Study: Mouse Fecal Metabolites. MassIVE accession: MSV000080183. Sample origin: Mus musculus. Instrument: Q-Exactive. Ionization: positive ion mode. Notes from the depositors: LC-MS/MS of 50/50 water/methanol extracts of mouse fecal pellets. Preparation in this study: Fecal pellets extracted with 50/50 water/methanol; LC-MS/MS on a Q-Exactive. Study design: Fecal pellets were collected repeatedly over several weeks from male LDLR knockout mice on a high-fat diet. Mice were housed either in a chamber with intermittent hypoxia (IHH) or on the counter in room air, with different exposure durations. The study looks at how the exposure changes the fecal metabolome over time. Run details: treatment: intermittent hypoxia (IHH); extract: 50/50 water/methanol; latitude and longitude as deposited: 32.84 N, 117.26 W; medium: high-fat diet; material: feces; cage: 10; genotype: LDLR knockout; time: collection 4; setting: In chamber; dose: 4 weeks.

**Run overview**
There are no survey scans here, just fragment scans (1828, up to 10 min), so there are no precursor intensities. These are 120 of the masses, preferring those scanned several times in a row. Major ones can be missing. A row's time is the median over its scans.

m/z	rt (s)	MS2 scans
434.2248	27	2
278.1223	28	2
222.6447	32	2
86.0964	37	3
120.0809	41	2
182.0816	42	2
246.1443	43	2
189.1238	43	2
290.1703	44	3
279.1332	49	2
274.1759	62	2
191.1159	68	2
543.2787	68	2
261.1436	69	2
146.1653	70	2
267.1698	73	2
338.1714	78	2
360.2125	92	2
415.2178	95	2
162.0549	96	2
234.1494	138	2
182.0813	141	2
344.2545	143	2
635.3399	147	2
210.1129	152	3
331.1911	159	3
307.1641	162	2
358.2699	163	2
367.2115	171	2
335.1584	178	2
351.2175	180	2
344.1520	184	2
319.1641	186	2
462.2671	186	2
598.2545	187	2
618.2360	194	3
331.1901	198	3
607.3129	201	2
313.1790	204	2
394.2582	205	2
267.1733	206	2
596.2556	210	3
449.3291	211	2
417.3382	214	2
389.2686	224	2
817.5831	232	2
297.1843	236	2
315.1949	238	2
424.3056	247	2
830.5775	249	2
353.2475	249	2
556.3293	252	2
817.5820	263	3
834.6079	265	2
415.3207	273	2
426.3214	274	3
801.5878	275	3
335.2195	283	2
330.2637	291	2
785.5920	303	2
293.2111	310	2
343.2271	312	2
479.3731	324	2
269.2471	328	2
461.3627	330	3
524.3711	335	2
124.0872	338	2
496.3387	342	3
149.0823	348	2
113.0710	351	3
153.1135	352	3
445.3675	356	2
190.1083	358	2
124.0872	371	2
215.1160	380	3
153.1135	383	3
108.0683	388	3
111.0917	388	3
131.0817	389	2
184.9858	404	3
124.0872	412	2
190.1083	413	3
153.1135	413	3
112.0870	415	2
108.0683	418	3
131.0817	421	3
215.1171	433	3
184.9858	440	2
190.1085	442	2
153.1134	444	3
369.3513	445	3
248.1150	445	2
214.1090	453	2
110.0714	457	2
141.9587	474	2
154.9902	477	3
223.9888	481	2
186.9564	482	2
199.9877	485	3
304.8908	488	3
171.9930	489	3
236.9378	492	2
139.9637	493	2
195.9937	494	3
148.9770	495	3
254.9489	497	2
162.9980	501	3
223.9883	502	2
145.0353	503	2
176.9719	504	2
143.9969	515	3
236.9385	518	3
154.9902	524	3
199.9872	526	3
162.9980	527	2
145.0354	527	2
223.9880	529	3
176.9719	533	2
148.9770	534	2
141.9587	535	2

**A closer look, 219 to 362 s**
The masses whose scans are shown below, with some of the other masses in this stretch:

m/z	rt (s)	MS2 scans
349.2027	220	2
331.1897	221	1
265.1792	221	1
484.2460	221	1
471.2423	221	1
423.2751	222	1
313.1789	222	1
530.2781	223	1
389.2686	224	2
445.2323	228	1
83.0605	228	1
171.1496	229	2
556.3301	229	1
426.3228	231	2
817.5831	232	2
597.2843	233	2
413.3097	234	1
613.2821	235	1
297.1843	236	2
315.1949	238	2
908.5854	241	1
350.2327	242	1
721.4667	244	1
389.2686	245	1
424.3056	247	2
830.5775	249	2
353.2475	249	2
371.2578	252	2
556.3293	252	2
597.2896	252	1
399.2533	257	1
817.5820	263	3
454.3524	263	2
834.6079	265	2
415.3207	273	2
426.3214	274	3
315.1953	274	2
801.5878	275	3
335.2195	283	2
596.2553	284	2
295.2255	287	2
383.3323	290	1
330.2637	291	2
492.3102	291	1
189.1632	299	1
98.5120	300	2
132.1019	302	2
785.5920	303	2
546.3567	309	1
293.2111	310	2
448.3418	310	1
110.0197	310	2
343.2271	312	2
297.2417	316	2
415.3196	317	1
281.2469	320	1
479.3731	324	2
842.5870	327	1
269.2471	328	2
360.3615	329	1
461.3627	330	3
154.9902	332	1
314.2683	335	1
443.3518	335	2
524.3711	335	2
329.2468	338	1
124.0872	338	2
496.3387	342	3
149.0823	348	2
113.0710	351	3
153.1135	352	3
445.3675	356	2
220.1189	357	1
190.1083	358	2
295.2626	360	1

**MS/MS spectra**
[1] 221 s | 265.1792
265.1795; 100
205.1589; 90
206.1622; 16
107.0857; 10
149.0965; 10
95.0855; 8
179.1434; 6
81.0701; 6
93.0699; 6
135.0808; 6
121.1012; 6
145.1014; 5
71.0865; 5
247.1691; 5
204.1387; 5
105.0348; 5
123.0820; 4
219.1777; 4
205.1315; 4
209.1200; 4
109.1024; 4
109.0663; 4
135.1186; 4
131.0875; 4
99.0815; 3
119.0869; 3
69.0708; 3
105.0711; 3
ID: Ion C16H25O3+, likely [M+H]+ of C16H24O3; structure open. Estimated probability 0.85.
Annotated peaks: 265.1795 precursor | 247.1691 C16H23O2+ (loss of H2O) | 205.1589 C14H21O+ (loss of C2H4O2) | 179.1434 C12H19O+ (loss of C4H6O2) | 149.0965 C10H13O+ | 145.1014 C11H13+ | 135.0808 C9H11O+ | 121.1012 C9H13+ | 107.0857 C8H11+ | 95.0855 C7H11+ | 93.0699 C7H9+ | 81.0701 C6H9+ | 71.0865 C5H11+

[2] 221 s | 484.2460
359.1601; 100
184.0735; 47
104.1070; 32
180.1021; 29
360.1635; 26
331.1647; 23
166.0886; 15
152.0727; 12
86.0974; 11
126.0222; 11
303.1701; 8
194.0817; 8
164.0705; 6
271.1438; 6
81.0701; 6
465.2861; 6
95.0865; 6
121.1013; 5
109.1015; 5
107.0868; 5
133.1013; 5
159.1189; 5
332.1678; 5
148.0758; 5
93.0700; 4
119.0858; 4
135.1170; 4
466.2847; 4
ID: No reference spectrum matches. Formula: undetermined. Fragments with one fitting formula: 133.1013 C10H13+, 121.1013 C9H13+, 109.1015 C8H13+, 104.1070 C5H14NO+, 95.0865 C7H11+, 86.0974 C5H12N+, 81.0701 C6H9+. Commonly read as 104.1070 (choline), though other structures fit.

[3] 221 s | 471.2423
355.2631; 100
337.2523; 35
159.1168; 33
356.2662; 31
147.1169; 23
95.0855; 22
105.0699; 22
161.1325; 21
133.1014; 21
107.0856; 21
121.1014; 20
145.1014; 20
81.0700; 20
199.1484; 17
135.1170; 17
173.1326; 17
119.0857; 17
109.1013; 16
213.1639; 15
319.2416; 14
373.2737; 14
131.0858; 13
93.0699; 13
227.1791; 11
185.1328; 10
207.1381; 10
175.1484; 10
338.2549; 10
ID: Best ion formula, uncertain: C24H39O7S+. Estimated probability 0.74.
Annotated peaks: 373.2737 C24H37O3+ (loss of H2O4S) | 227.1791 C17H23+ | 213.1639 C16H21+ | 207.1381 C13H19O2+ | 199.1484 C15H19+ | 185.1328 C14H17+ | 175.1484 C13H19+ | 173.1326 C13H17+ | 161.1325 C12H17+ | 159.1168 C12H15+ | 147.1169 C11H15+ | 145.1014 C11H13+ | 135.1170 C10H15+ | 133.1014 C10H13+ | 131.0858 C10H11+ | 121.1014 C9H13+ | 119.0857 C9H11+ | 109.1013 C8H13+ | 107.0856 C8H11+ | 105.0699 C8H9+ | 95.0855 C7H11+ | 93.0699 C7H9+ | 81.0700 C6H9+

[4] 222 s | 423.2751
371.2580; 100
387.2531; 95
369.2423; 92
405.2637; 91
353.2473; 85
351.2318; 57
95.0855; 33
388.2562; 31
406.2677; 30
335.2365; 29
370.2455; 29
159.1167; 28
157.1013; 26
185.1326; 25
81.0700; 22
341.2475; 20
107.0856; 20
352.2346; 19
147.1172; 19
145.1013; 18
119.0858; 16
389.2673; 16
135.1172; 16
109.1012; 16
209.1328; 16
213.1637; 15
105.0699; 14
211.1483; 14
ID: Best ion formula, uncertain: C24H39O6+. Estimated probability 0.62.
Annotated peaks: 405.2637 C24H37O5+ (loss of H2O) | 387.2531 C24H35O4+ (loss of 2 H2O) | 369.2423 C24H33O3+ (loss of 3 H2O) | 351.2318 C24H31O2+ | 341.2475 C23H33O2+ | 213.1637 C16H21+ | 211.1483 C16H19+ | 209.1328 C16H17+ | 185.1326 C14H17+ | 159.1167 C12H15+ | 157.1013 C12H13+ | 147.1172 C11H15+ | 145.1013 C11H13+ | 135.1172 C10H15+ | 119.0858 C9H11+ | 109.1012 C8H13+ | 107.0856 C8H11+ | 105.0699 C8H9+ | 95.0855 C7H11+ | 81.0700 C6H9+
Structure candidates for C24H38O6 [M+H]+, most likely first: CC(CCC(=O)O)C1CCC2C3C(=O)C(O)C4CC(O)CCC4(C)C3CC(O)C12C, p=0.08 | CC(CCC(=O)O)C1CCC2C3C(O)CC4CC(O)CCC4(C)C3C(=O)C(O)C12C, p=0.07 | not listed, p=0.85

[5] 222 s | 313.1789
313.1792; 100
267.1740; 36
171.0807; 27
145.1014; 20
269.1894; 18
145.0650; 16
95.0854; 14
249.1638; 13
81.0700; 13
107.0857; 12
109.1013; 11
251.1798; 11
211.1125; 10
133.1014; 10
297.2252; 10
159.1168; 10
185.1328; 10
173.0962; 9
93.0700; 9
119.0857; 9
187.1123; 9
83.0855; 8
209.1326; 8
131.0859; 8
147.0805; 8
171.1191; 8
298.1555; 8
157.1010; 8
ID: The ion is C20H25O3+. Estimated probability 0.99.
Annotated peaks: 313.1792 precursor | 298.1555 C19H22O3+• | 269.1894 C19H25O+ (loss of CO2) | 267.1740 C19H23O+ (loss of CH2O2) | 251.1798 C19H23+ (loss of CH2O3) | 249.1638 C19H21+ (loss of CH2O2 + H2O) | 211.1125 C15H15O+ | 209.1326 C16H17+ | 187.1123 C13H15O+ | 185.1328 C14H17+ | 173.0962 C12H13O+ | 171.0807 C12H11O+ | 159.1168 C12H15+ | 157.1010 C12H13+ | 147.0805 C10H11O+ | 145.1014 C11H13+ | 145.0650 C10H9O+ | 133.1014 C10H13+ | 131.0859 C10H11+ | 119.0857 C9H11+ | 109.1013 C8H13+ | 107.0857 C8H11+ | 95.0854 C7H11+ | 93.0700 C7H9+ | 83.0855 C6H11+ | 81.0700 C6H9+

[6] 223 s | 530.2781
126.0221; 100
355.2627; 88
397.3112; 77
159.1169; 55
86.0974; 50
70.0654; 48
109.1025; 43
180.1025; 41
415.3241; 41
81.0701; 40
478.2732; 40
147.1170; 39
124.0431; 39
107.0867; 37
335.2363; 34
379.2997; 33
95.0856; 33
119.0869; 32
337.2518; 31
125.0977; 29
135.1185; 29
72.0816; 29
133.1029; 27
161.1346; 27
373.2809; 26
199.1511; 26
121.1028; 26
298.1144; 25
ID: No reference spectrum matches. Formula: undetermined. Fragments with one fitting formula: 159.1169 C12H15+, 147.1170 C11H15+, 107.0867 C8H11+, 95.0856 C7H11+, 86.0974 C5H12N+, 81.0701 C6H9+, 72.0816 C4H10N+, 70.0654 C4H8N+. Commonly read as 86.0974 (leucine or isoleucine immonium), 70.0654 (proline immonium), though other structures fit.

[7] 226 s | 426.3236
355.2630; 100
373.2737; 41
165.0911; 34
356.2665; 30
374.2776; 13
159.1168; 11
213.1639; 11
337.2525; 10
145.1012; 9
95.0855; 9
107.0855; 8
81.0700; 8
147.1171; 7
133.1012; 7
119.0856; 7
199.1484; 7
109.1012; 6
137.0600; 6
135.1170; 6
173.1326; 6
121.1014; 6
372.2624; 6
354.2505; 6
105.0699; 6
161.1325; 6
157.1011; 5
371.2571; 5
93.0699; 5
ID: C24H40O5, [M+NH4]+: cholic acid or an isomer (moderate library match). CC(CCC(=O)O)C1CCC2C3C(O)CC4CC(O)CCC4(C)C3CC(O)C12C.
Annotated peaks: 373.2737 C24H37O3+ (loss of 2 H2O + NH3) | 355.2630 C24H35O2+ | 337.2525 C24H33O+ | 213.1639 C16H21+ | 199.1484 C15H19+ | 173.1326 C13H17+ | 161.1325 C12H17+ | 159.1168 C12H15+ | 157.1011 C12H13+ | 147.1171 C11H15+ | 145.1012 C11H13+ | 135.1170 C10H15+ | 133.1012 C10H13+ | 121.1014 C9H13+ | 119.0856 C9H11+ | 107.0855 C8H11+ | 105.0699 C8H9+ | 95.0855 C7H11+ | 93.0699 C7H9+ | 81.0700 C6H9+

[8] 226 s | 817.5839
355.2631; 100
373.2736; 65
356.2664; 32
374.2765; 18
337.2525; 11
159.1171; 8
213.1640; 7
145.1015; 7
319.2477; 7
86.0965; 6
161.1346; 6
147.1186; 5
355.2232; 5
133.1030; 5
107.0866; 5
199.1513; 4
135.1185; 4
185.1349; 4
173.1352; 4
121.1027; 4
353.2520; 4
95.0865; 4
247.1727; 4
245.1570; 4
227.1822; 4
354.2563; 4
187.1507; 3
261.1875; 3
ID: Appears at about the same time as scan 7, and the two masses fit one molecule, C24H40O5, as [M+NH4]+ there and [2M+H]+ here. So this ion is probably C48H81O10+.
Annotated peaks: 373.2736 C24H37O3+ | 355.2631 C24H35O2+ | 337.2525 C24H33O+ | 319.2477 C17H35O5+ | 213.1640 C16H21+ | 159.1171 C12H15+ | 145.1015 C11H13+ | 107.0866 C8H11+

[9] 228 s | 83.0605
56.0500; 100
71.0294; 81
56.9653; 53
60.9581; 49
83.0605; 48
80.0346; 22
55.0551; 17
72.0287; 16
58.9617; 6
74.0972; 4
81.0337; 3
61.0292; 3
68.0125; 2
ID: The ion is C4H7N2+. A better scan would help confirm this. Some main peaks are unassigned, so the spectrum may be mixed.

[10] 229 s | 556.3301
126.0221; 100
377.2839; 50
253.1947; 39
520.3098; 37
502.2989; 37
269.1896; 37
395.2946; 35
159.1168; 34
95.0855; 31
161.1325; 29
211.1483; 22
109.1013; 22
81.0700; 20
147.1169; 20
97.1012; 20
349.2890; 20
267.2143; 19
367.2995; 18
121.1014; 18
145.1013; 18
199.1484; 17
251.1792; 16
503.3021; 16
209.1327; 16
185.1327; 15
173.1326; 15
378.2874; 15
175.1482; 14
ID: Ion C29H50NO7S+, likely [M+H]+ of C29H49NO7S; structure open. Estimated probability 0.85. Class: Steroids and steroid derivatives.
Annotated peaks: 520.3098 C29H46NO5S+ (loss of 2 H2O) | 502.2989 C29H44NO4S+ (loss of 3 H2O) | 395.2946 C27H39O2+ | 377.2839 C27H37O+ | 367.2995 C26H39O+ | 349.2890 C26H37+ | 269.1896 C19H25O+ | 267.2143 C17H31S+ | 253.1947 C19H25+ | 251.1792 C19H23+ | 211.1483 C16H19+ | 209.1327 C16H17+ | 199.1484 C15H19+ | 185.1327 C14H17+ | 175.1482 C13H19+ | 173.1326 C13H17+ | 161.1325 C12H17+ | 159.1168 C12H15+ | 147.1169 C11H15+ | 145.1013 C11H13+ | 126.0221 C2H8NO3S+ | 121.1014 C9H13+ | 109.1013 C8H13+ | 97.1012 C7H13+ | 95.0855 C7H11+ | 81.0700 C6H9+

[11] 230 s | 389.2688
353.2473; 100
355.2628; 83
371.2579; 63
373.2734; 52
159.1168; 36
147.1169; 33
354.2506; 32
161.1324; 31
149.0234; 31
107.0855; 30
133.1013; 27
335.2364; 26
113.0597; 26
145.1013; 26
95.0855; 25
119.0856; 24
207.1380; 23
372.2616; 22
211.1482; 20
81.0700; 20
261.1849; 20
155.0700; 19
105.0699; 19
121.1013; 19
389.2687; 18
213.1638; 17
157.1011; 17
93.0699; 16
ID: The ion is C24H37O4+. Estimated probability 1.00. Class: Steroids and steroid derivatives.
Annotated peaks: 389.2687 precursor | 371.2579 C24H35O3+ (loss of H2O) | 353.2473 C24H33O2+ (loss of 2 H2O) | 335.2364 C24H31O+ (loss of 3 H2O) | 261.1849 C17H25O2+ | 213.1638 C16H21+ | 211.1482 C16H19+ | 207.1380 C13H19O2+ | 161.1324 C12H17+ | 159.1168 C12H15+ | 157.1011 C12H13+ | 155.0700 C8H11O3+ | 149.0234 C8H5O3+ | 147.1169 C11H15+ | 145.1013 C11H13+ | 133.1013 C10H13+ | 121.1013 C9H13+ | 119.0856 C9H11+ | 113.0597 C6H9O2+ | 107.0855 C8H11+ | 105.0699 C8H9+ | 95.0855 C7H11+ | 93.0699 C7H9+ | 81.0700 C6H9+

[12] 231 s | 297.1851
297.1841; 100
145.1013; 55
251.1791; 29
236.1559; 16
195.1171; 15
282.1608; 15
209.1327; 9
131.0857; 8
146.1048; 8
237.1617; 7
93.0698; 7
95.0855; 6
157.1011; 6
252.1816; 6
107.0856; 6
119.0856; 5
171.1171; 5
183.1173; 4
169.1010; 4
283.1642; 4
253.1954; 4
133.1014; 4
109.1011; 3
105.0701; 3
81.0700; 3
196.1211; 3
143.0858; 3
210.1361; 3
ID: The ion is C20H25O2+. Estimated probability 1.00.
Annotated peaks: 297.1841 precursor | 282.1608 C19H22O2+• | 253.1954 C19H25+ (loss of CO2) | 251.1791 C19H23+ (loss of CH2O2) | 236.1559 C18H20+• | 209.1327 C16H17+ (loss of C4H8O2) | 195.1171 C15H15+ | 183.1173 C14H15+ | 171.1171 C13H15+ | 169.1010 C13H13+ | 157.1011 C12H13+ | 145.1013 C11H13+ | 143.0858 C11H11+ | 133.1014 C10H13+ | 131.0857 C10H11+ | 119.0856 C9H11+ | 109.1011 C8H13+ | 107.0856 C8H11+ | 105.0701 C8H9+ | 95.0855 C7H11+ | 93.0698 C7H9+ | 81.0700 C6H9+

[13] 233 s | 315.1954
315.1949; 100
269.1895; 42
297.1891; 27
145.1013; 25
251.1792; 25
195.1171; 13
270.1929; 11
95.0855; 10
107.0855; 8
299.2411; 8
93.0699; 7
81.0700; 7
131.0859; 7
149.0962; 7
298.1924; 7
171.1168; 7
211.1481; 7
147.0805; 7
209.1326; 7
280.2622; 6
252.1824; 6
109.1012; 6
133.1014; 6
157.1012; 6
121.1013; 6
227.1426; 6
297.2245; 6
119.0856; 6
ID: The ion is C20H27O3+. Estimated probability 1.00. Class: Prenol lipids.
Annotated peaks: 315.1949 precursor | 269.1895 C19H25O+ (loss of CH2O2) | 251.1792 C19H23+ (loss of CH2O2 + H2O) | 227.1426 C16H19O+ (loss of C4H8O2) | 211.1481 C16H19+ | 209.1326 C16H17+ | 195.1171 C15H15+ | 171.1168 C13H15+ | 157.1012 C12H13+ | 149.0962 C10H13O+ | 147.0805 C10H11O+ | 145.1013 C11H13+ | 133.1014 C10H13+ | 131.0859 C10H11+ | 121.1013 C9H13+ | 119.0856 C9H11+ | 109.1012 C8H13+ | 107.0855 C8H11+ | 95.0855 C7H11+ | 93.0699 C7H9+ | 81.0700 C6H9+
Structure candidates, most likely first: CC(C)(O)c1ccc2c(c1)C(O)CC1C(C)(C(=O)O)CCCC21C as [M+H-H2O]+, p=0.27 | 15-Hydroxy-6-en-dehydroabietic acid, CC(C)(O)c1ccc2c(c1)C=CC1C(C)(C(=O)O)CCCC21C as [M+H]+, p=0.04 | CC(C)(O)c1ccc2c(c1)CCC1C(C)(C(=O)O)CCC(O)C21C as [M+H-H2O]+, p=0.03 | not listed, p=0.66

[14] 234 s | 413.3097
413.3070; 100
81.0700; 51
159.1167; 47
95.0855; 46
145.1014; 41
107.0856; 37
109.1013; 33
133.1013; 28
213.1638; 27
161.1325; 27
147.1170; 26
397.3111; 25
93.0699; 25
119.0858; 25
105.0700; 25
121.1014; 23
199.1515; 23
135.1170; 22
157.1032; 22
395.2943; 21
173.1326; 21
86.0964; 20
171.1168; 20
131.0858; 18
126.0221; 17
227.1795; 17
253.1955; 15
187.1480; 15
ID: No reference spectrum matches. Formula: undetermined. Fragments with one fitting formula: 173.1326 C13H17+, 171.1168 C13H15+, 161.1325 C12H17+, 159.1167 C12H15+, 147.1170 C11H15+, 145.1014 C11H13+, 135.1170 C10H15+, 133.1013 C10H13+, 131.0858 C10H11+, 121.1014 C9H13+, 119.0858 C9H11+, 109.1013 C8H13+, 107.0856 C8H11+, 105.0700 C8H9+, 95.0855 C7H11+, 93.0699 C7H9+, 86.0964 C5H12N+, 81.0700 C6H9+. Commonly read as 86.0964 (leucine or isoleucine immonium), though other structures fit.

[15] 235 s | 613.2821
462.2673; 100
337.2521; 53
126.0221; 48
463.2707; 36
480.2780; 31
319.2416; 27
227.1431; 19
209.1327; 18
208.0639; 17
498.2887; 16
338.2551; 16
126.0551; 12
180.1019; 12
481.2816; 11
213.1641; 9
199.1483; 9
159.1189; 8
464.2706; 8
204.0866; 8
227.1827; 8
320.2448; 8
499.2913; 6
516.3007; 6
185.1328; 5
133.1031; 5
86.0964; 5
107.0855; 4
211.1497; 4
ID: [M+NH4]+ of C26H45NO10S2; a weak lead is 3-Sulfocholyltaurine, CC(CCC(=O)NCCS(=O)(=O)O)C1CCC2C3C(O)CC4CC(OS(=O)(=O)O)CCC4(C)C3CC(O)C12C or something close to it. Estimated probability 0.52.
Annotated peaks: 516.3007 C26H46NO7S+ (loss of H3NO3S) | 498.2887 C23H48NO6S2+ | 462.2673 C22H40NO9+ | 227.1827 C14H27S+ | 227.1431 C16H19O+ | 213.1641 C16H21+ | 211.1497 C16H19+ | 208.0639 C7H14NO4S+ | 199.1483 C15H19+ | 185.1328 C14H17+ | 180.1019 C10H14NO2+ | 126.0551 C6H8NO2+ | 126.0221 C2H8NO3S+ | 107.0855 C8H11+ | 86.0964 C5H12N+
Structure candidates for C26H45NO10S2 [M+NH4]+, most likely first: 3-Sulfocholyltaurine, CC(CCC(=O)NCCS(=O)(=O)O)C1CCC2C3C(O)CC4CC(OS(=O)(=O)O)CCC4(C)C3CC(O)C12C, p=0.28 | CC(CCC(=O)NCCS(=O)(=O)O)C1CCC2C3C(OS(=O)(=O)O)CC4CC(O)CCC4(C)C3CC(O)C12C, p=0.14 | CC(CCC(=O)NCCS(=O)(=O)O)C1CCC2C3C(O)CC4CC(O)CCC4(C)C3CC(OS(=O)(=O)O)C12C (in silico), p=0.03 | not listed, p=0.55

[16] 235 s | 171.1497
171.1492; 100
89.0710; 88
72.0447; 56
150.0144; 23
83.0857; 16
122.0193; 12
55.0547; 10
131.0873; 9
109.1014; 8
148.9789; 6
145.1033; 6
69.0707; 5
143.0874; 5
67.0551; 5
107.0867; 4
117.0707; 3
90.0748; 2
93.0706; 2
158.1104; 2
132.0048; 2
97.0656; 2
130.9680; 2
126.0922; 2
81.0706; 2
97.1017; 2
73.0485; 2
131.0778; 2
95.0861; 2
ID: Tentatively 3-Cyclohexyl-1,1-dimethylurea, CN(C)C(=O)NC1CCCCC1 (C9H18N2O, [M+H]+). Estimated probability 0.62.
Annotated peaks: 171.1492 precursor | 109.1014 C8H13+ (loss of CH6N2O) | 107.0867 C8H11+ | 89.0710 C3H9N2O+ (loss of C6H10) | 83.0857 C6H11+ (loss of C3H8N2O) | 72.0447 C3H6NO+ (loss of C6H13N) | 69.0707 C5H9+ | 67.0551 C5H7+ | 55.0547 C4H7+
Structure candidates for C9H18N2O [M+H]+, most likely first: 3-Cyclohexyl-1,1-dimethylurea, CN(C)C(=O)NC1CCCCC1, p=0.62 | not listed, p=0.38

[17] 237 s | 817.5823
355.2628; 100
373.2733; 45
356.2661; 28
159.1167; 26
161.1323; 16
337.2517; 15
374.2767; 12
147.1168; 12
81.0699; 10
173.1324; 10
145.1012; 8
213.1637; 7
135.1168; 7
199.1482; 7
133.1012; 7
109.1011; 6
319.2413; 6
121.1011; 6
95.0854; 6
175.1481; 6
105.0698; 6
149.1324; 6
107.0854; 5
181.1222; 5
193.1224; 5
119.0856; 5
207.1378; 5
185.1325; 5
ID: Comes out with scan 7, and the two masses fit one molecule, C24H40O5, as [M+NH4]+ there and [2M+H]+ here. So this ion is probably C48H81O10+.
Annotated peaks: 373.2733 C24H37O3+ | 355.2628 C24H35O2+ | 337.2517 C24H33O+ | 319.2413 C24H31+ | 213.1637 C16H21+ | 207.1378 C13H19O2+ | 199.1482 C15H19+ | 193.1224 C12H17O2+ | 185.1325 C14H17+ | 181.1222 C11H17O2+ | 175.1481 C13H19+ | 173.1324 C13H17+ | 161.1323 C12H17+ | 159.1167 C12H15+ | 149.1324 C11H17+ | 147.1168 C11H15+ | 145.1012 C11H13+ | 135.1168 C10H15+ | 133.1012 C10H13+ | 121.1011 C9H13+ | 119.0856 C9H11+ | 109.1011 C8H13+ | 107.0854 C8H11+ | 105.0698 C8H9+ | 95.0854 C7H11+ | 81.0699 C6H9+

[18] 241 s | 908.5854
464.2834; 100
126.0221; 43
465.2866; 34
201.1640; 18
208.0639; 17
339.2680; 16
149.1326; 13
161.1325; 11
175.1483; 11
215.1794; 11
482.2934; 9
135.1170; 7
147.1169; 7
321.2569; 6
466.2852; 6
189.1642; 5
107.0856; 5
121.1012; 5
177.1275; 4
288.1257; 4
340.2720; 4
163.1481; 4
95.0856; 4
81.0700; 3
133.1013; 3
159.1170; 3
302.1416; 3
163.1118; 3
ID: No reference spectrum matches. Formula: undetermined. Fragments with one fitting formula: 161.1325 C12H17+, 149.1326 C11H17+, 147.1169 C11H15+, 135.1170 C10H15+.

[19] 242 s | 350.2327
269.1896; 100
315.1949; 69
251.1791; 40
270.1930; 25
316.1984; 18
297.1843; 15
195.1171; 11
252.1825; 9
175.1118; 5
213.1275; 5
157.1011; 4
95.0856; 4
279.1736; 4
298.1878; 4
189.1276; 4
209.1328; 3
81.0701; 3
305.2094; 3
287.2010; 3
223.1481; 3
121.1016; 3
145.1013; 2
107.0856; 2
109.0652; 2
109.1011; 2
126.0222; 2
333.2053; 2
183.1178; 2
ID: [M+NH4]+ of C20H28O4; a weak lead is CC(C)(O)c1ccc2c(c1)C(O)CC1C(C)(C(=O)O)CCCC21C or something close to it. Estimated probability 0.65.
Annotated peaks: 315.1949 C20H27O3+ (loss of H2O + NH3) | 297.1843 C20H25O2+ (loss of 2 H2O + NH3) | 279.1736 C20H23O+ | 269.1896 C19H25O+ | 251.1791 C19H23+ | 175.1118 C12H15O+ | 157.1011 C12H13+ | 95.0856 C7H11+
Structure candidates for C20H28O4 [M+NH4]+, most likely first: CC(C)(O)c1ccc2c(c1)C(O)CC1C(C)(C(=O)O)CCCC21C, p=0.28 | CC(CO)c1ccc2c(c1)C(O)CC1C(C)(C(=O)O)CCCC21C, p=0.12 | 1beta,7beta-Dihydroxydehydroabietic acid, CC(C)c1ccc2c(c1)C(O)CC1C(C)(C(=O)O)CCC(O)C21C, p=0.05 | CC(C)(O)c1ccc2c(c1)CCC1C(C)(C(=O)O)CCC(O)C21C, p=0.03 | CC(O)(CO)c1ccc2c(c1)CCC1C(C)(C(=O)O)CCCC21C, p=0.03 | not listed, p=0.49

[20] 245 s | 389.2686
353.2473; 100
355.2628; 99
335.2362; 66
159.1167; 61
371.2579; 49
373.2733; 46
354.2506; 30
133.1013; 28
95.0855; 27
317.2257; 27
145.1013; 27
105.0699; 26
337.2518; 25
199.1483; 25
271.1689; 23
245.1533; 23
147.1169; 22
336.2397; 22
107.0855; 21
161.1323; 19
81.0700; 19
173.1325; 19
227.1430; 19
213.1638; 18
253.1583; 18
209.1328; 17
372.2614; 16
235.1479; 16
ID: The ion is C24H37O4+. Estimated probability 1.00.
Annotated peaks: 371.2579 C24H35O3+ (loss of H2O) | 353.2473 C24H33O2+ (loss of 2 H2O) | 335.2362 C24H31O+ (loss of 3 H2O) | 317.2257 C24H29+ | 271.1689 C18H23O2+ | 245.1533 C16H21O2+ | 227.1430 C16H19O+ | 213.1638 C16H21+ | 209.1328 C16H17+ | 199.1483 C15H19+ | 173.1325 C13H17+ | 161.1323 C12H17+ | 159.1167 C12H15+ | 147.1169 C11H15+ | 145.1013 C11H13+ | 133.1013 C10H13+ | 107.0855 C8H11+ | 105.0699 C8H9+ | 95.0855 C7H11+ | 81.0700 C6H9+

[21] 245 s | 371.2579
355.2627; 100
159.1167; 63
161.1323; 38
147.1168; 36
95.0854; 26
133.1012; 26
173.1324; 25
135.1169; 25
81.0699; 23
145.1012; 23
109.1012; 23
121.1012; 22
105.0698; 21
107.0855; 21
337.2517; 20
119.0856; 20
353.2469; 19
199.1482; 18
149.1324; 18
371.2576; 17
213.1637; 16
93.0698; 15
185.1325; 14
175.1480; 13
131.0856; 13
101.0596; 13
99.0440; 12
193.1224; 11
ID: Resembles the [M+H-2H2O]+ spectrum of Muricholic acid (CC(CCC(=O)O)C1CCC2C3C(O)C(O)C4CC(O)CCC4(C)C3CCC12C, m/z 373.2737); the precursor differs by -H2. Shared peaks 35, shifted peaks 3. That gives C24H35O3+. The scaffold is a hypothesis.
Annotated peaks: 371.2576 precursor | 353.2469 C24H33O2+ (loss of H2O) | 213.1637 C16H21+ | 199.1482 C15H19+ | 193.1224 C12H17O2+ | 185.1325 C14H17+ | 175.1480 C13H19+ | 173.1324 C13H17+ | 161.1323 C12H17+ | 159.1167 C12H15+ | 149.1324 C11H17+ | 147.1168 C11H15+ | 145.1012 C11H13+ | 135.1169 C10H15+ | 133.1012 C10H13+ | 131.0856 C10H11+ | 121.1012 C9H13+ | 119.0856 C9H11+ | 109.1012 C8H13+ | 107.0855 C8H11+ | 105.0698 C8H9+ | 101.0596 C5H9O2+ | 99.0440 C5H7O2+ | 95.0854 C7H11+ | 93.0698 C7H9+ | 81.0699 C6H9+

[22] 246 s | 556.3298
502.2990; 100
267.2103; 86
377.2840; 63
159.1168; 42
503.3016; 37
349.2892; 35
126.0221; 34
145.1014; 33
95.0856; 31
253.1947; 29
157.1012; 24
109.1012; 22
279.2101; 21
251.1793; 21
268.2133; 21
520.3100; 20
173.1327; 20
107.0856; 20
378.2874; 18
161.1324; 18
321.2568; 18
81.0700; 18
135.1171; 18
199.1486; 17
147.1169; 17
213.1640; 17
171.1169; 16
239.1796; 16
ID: Ion C29H50NO7S+, likely [M+H]+ of C29H49NO7S; structure open. Estimated probability 0.86.
Annotated peaks: 520.3100 C29H46NO5S+ (loss of 2 H2O) | 502.2990 C29H44NO4S+ (loss of 3 H2O) | 377.2840 C27H37O+ | 349.2892 C26H37+ | 279.2101 C21H27+ | 267.2103 C20H27+ | 253.1947 C19H25+ | 251.1793 C19H23+ | 239.1796 C18H23+ | 213.1640 C16H21+ | 199.1486 C15H19+ | 173.1327 C13H17+ | 171.1169 C13H15+ | 161.1324 C12H17+ | 159.1168 C12H15+ | 157.1012 C12H13+ | 147.1169 C11H15+ | 145.1014 C11H13+ | 135.1171 C10H15+ | 126.0221 C2H8NO3S+ | 109.1012 C8H13+ | 107.0856 C8H11+ | 95.0856 C7H11+ | 81.0700 C6H9+

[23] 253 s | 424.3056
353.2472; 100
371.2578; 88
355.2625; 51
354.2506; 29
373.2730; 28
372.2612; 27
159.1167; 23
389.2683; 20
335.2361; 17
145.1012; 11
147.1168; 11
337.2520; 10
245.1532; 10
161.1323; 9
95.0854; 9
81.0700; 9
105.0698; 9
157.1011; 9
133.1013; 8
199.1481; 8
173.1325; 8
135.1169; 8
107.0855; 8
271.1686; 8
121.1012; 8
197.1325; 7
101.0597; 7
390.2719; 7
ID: [M+NH4]+ of C24H38O5; probably 3-Dehydrocholic acid, CC(CCC(=O)O)C1CCC2C3C(O)CC4CC(=O)CCC4(C)C3CC(O)C12C or a near isomer. Estimated probability 0.83. Class: Steroids and steroid derivatives.
Annotated peaks: 389.2683 C24H37O4+ (loss of H2O + NH3) | 371.2578 C24H35O3+ (loss of 2 H2O + NH3) | 353.2472 C24H33O2+ | 335.2361 C24H31O+ | 199.1481 C15H19+ | 197.1325 C15H17+ | 173.1325 C13H17+ | 161.1323 C12H17+ | 159.1167 C12H15+ | 157.1011 C12H13+ | 147.1168 C11H15+ | 145.1012 C11H13+ | 135.1169 C10H15+ | 133.1013 C10H13+ | 121.1012 C9H13+ | 107.0855 C8H11+ | 105.0698 C8H9+ | 101.0597 C5H9O2+ | 95.0854 C7H11+ | 81.0700 C6H9+
Structure candidates for C24H38O5 [M+NH4]+, most likely first: 3-Dehydrocholic acid, CC(CCC(=O)O)C1CCC2C3C(O)CC4CC(=O)CCC4(C)C3CC(O)C12C, p=0.37 | not listed, p=0.63

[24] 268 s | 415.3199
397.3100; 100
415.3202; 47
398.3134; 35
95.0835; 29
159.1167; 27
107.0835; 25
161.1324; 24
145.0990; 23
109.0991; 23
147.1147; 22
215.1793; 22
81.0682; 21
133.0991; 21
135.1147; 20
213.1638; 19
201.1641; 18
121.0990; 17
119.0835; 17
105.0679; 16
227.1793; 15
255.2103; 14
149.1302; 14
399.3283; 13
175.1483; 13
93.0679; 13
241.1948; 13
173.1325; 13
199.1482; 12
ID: The ion is C27H43O3+. A better scan would help confirm this.

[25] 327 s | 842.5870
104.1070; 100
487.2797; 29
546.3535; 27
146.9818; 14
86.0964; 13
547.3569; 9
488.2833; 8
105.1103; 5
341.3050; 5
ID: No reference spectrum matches. Formula: undetermined. Fragments with one fitting formula: 104.1070 C5H14NO+, 86.0964 C5H12N+. Commonly read as 104.1070 (choline), though other structures fit.

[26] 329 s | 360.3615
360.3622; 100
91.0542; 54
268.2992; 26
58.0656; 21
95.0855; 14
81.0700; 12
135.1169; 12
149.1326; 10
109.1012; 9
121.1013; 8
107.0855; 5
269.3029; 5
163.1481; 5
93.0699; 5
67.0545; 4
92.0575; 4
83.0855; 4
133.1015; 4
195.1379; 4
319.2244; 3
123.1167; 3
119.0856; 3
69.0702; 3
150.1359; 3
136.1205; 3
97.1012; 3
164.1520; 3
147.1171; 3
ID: [M]+ of C25H46N; probably Cetalkonium, CCCCCCCCCCCCCCCC[N+](C)(C)Cc1ccccc1 or a near isomer. Estimated probability 0.83.
Annotated peaks: 360.3622 precursor | 268.2992 C18H38N+ (loss of C7H8) | 163.1481 C12H19+ | 149.1326 C11H17+ | 147.1171 C11H15+ | 135.1169 C10H15+ | 133.1015 C10H13+ | 123.1167 C9H15+ | 121.1013 C9H13+ | 119.0856 C9H11+ | 109.1012 C8H13+ | 107.0855 C8H11+ | 97.1012 C7H13+ | 95.0855 C7H11+ | 93.0699 C7H9+ | 91.0542 C7H7+ | 83.0855 C6H11+ | 81.0700 C6H9+ | 69.0702 C5H9+ | 67.0545 C5H7+ | 58.0656 C3H8N+

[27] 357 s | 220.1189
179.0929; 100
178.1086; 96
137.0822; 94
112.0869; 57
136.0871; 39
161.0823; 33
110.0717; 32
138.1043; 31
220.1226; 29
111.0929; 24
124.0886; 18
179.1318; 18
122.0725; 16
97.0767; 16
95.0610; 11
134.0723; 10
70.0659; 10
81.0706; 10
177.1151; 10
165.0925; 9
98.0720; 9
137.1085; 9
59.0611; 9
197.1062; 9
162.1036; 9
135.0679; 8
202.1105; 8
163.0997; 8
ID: Best ion formula, uncertain: C10H14N5O+. Estimated probability 0.69.
Annotated peaks: 179.0929 C8H11N4O+ (loss of C2H3N) | 178.1086 C8H12N5+ (loss of C2H2O) | 162.1036 C9H12N3+ (loss of CH2N2O) | 161.0823 C8H9N4+ (loss of C2H5NO) | 137.1085 C8H13N2+ (loss of C2HN3O) | 137.0822 C6H9N4+ (loss of C4H5NO) | 136.0871 C7H10N3+ (loss of C3H4N2O) | 112.0869 C5H10N3+ | 110.0717 C5H8N3+ | 98.0720 C4H8N3+ | 97.0767 C5H9N2+ | 95.0610 C5H7N2+ | 81.0706 C6H9+ | 70.0659 C4H8N+ | 59.0611 C2H7N2+

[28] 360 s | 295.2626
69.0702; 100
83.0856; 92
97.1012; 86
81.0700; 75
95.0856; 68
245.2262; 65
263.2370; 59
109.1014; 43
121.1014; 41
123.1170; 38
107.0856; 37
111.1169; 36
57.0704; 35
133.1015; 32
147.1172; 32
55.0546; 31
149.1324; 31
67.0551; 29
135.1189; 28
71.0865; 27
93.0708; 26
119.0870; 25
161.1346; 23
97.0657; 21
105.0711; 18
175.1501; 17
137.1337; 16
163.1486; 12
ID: Tentatively the lipid FA 18:1;O methyl ester (C19H36O3, [M+H-H2O]+). Estimated probability 0.66.
Annotated peaks: 263.2370 C18H31O+ (loss of CH4O) | 245.2262 C18H29+ | 163.1486 C12H19+ | 149.1324 C11H17+ | 147.1172 C11H15+ | 137.1337 C10H17+ | 133.1015 C10H13+ | 123.1170 C9H15+ | 121.1014 C9H13+ | 111.1169 C8H15+ | 109.1014 C8H13+ | 107.0856 C8H11+ | 97.1012 C7H13+ | 97.0657 C6H9O+ | 95.0856 C7H11+ | 93.0708 C7H9+ | 83.0856 C6H11+ | 81.0700 C6H9+ | 71.0865 C5H11+ | 69.0702 C5H9+ | 67.0551 C5H7+ | 57.0704 C4H9+ | 55.0546 C4H7+

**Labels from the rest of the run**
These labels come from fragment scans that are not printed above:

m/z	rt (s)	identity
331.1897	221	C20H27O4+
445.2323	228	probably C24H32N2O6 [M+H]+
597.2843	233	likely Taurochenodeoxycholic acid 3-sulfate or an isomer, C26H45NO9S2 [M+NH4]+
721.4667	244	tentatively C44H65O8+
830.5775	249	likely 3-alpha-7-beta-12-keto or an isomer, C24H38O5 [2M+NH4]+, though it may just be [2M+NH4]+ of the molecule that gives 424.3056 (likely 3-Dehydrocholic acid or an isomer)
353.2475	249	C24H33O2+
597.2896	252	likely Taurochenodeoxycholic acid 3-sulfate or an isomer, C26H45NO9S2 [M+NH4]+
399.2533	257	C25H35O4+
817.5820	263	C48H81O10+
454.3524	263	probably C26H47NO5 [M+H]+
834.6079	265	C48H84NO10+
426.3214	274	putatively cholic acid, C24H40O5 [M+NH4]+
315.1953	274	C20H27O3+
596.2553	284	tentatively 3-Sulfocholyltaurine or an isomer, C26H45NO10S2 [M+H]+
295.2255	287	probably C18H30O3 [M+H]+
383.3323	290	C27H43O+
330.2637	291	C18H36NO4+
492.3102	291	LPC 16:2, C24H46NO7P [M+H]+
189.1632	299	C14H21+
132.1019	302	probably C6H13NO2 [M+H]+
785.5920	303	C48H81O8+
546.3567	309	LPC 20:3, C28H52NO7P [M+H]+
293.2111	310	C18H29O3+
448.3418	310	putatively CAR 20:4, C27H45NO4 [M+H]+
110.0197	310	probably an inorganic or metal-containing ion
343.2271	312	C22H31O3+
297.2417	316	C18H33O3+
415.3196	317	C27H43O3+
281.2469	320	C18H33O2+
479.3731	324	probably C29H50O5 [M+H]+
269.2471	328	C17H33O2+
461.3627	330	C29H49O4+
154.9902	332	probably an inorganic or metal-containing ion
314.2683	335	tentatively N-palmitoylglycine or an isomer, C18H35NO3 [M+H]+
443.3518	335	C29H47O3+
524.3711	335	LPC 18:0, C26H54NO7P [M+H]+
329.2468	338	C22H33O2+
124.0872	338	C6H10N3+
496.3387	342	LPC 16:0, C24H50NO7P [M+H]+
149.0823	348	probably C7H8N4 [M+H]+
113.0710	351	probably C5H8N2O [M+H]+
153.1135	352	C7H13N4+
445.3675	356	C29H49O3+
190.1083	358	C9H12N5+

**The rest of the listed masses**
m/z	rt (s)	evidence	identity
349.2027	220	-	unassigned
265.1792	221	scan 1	probably C16H24O3 [M+H]+
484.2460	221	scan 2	unassigned
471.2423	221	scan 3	tentatively C24H39O7S+
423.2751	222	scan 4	tentatively C24H39O6+
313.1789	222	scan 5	C20H25O3+
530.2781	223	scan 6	unassigned
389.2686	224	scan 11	C24H37O4+
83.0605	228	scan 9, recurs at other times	probably C4H7N2+ (the spectrum may be mixed) (perhaps background, or a peak's tail)
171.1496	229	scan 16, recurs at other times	tentatively 3-Cyclohexyl-1,1-dimethylurea, C9H18N2O [M+H]+ (perhaps background, or a peak's tail)
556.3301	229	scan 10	probably C29H49NO7S [M+H]+
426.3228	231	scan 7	tentatively cholic acid or an isomer, C24H40O5 [M+NH4]+
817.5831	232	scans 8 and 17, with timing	probably [2M+H]+ of the molecule that gives 426.3228 (tentatively cholic acid or an isomer)
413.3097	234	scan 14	unassigned
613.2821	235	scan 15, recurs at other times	tentatively 3-Sulfocholyltaurine or an isomer, C26H45NO10S2 [M+NH4]+ (perhaps background, or a peak's tail)
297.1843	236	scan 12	C20H25O2+
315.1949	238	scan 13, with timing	probably [M+H-H2O]+ of the molecule that gives 350.2327 (C20H28O4)
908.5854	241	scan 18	unassigned
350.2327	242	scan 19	tentatively CC(C)(O)c1ccc2c(c1)C(O)CC1C(C)(C(=O)O)CCCC21C or an isomer, C20H28O4 [M+NH4]+
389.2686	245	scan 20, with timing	probably [M+H-H2O]+ of the molecule that gives 424.3056 (likely 3-Dehydrocholic acid or an isomer)
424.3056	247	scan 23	likely 3-Dehydrocholic acid or an isomer, C24H38O5 [M+NH4]+
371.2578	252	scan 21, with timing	probably [M+H-2H2O]+ of the molecule that gives 424.3056 (likely 3-Dehydrocholic acid or an isomer)
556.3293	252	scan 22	probably C29H49NO7S [M+H]+
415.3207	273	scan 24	probably C27H43O3+
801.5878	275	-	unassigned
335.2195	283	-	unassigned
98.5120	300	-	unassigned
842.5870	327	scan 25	unassigned
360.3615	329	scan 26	likely Cetalkonium or an isomer, C25H46N [M]+, usually a lab contaminant
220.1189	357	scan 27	tentatively C10H14N5O+
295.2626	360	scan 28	tentatively FA 18:1;O methyl ester, C19H36O3 [M+H-H2O]+

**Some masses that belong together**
- At 231 s, 2 masses probably come from one molecule, tentatively cholic acid or an isomer (C24H40O5): 426.3228 [M+NH4]+ and 817.5831 [2M+H]+.
- At 242 s, 2 masses probably come from one molecule, tentatively CC(C)(O)c1ccc2c(c1)C(O)CC1C(C)(C(=O)O)CCCC21C or an isomer (C20H28O4): 350.2327 [M+NH4]+ and 315.1949 [M+H-H2O]+.
- At 247 s, 3 masses probably come from one molecule, likely 3-Dehydrocholic acid or an isomer (C24H38O5): 424.3056 [M+NH4]+, 389.2686 [M+H-H2O]+ and 371.2578 [M+H-2H2O]+.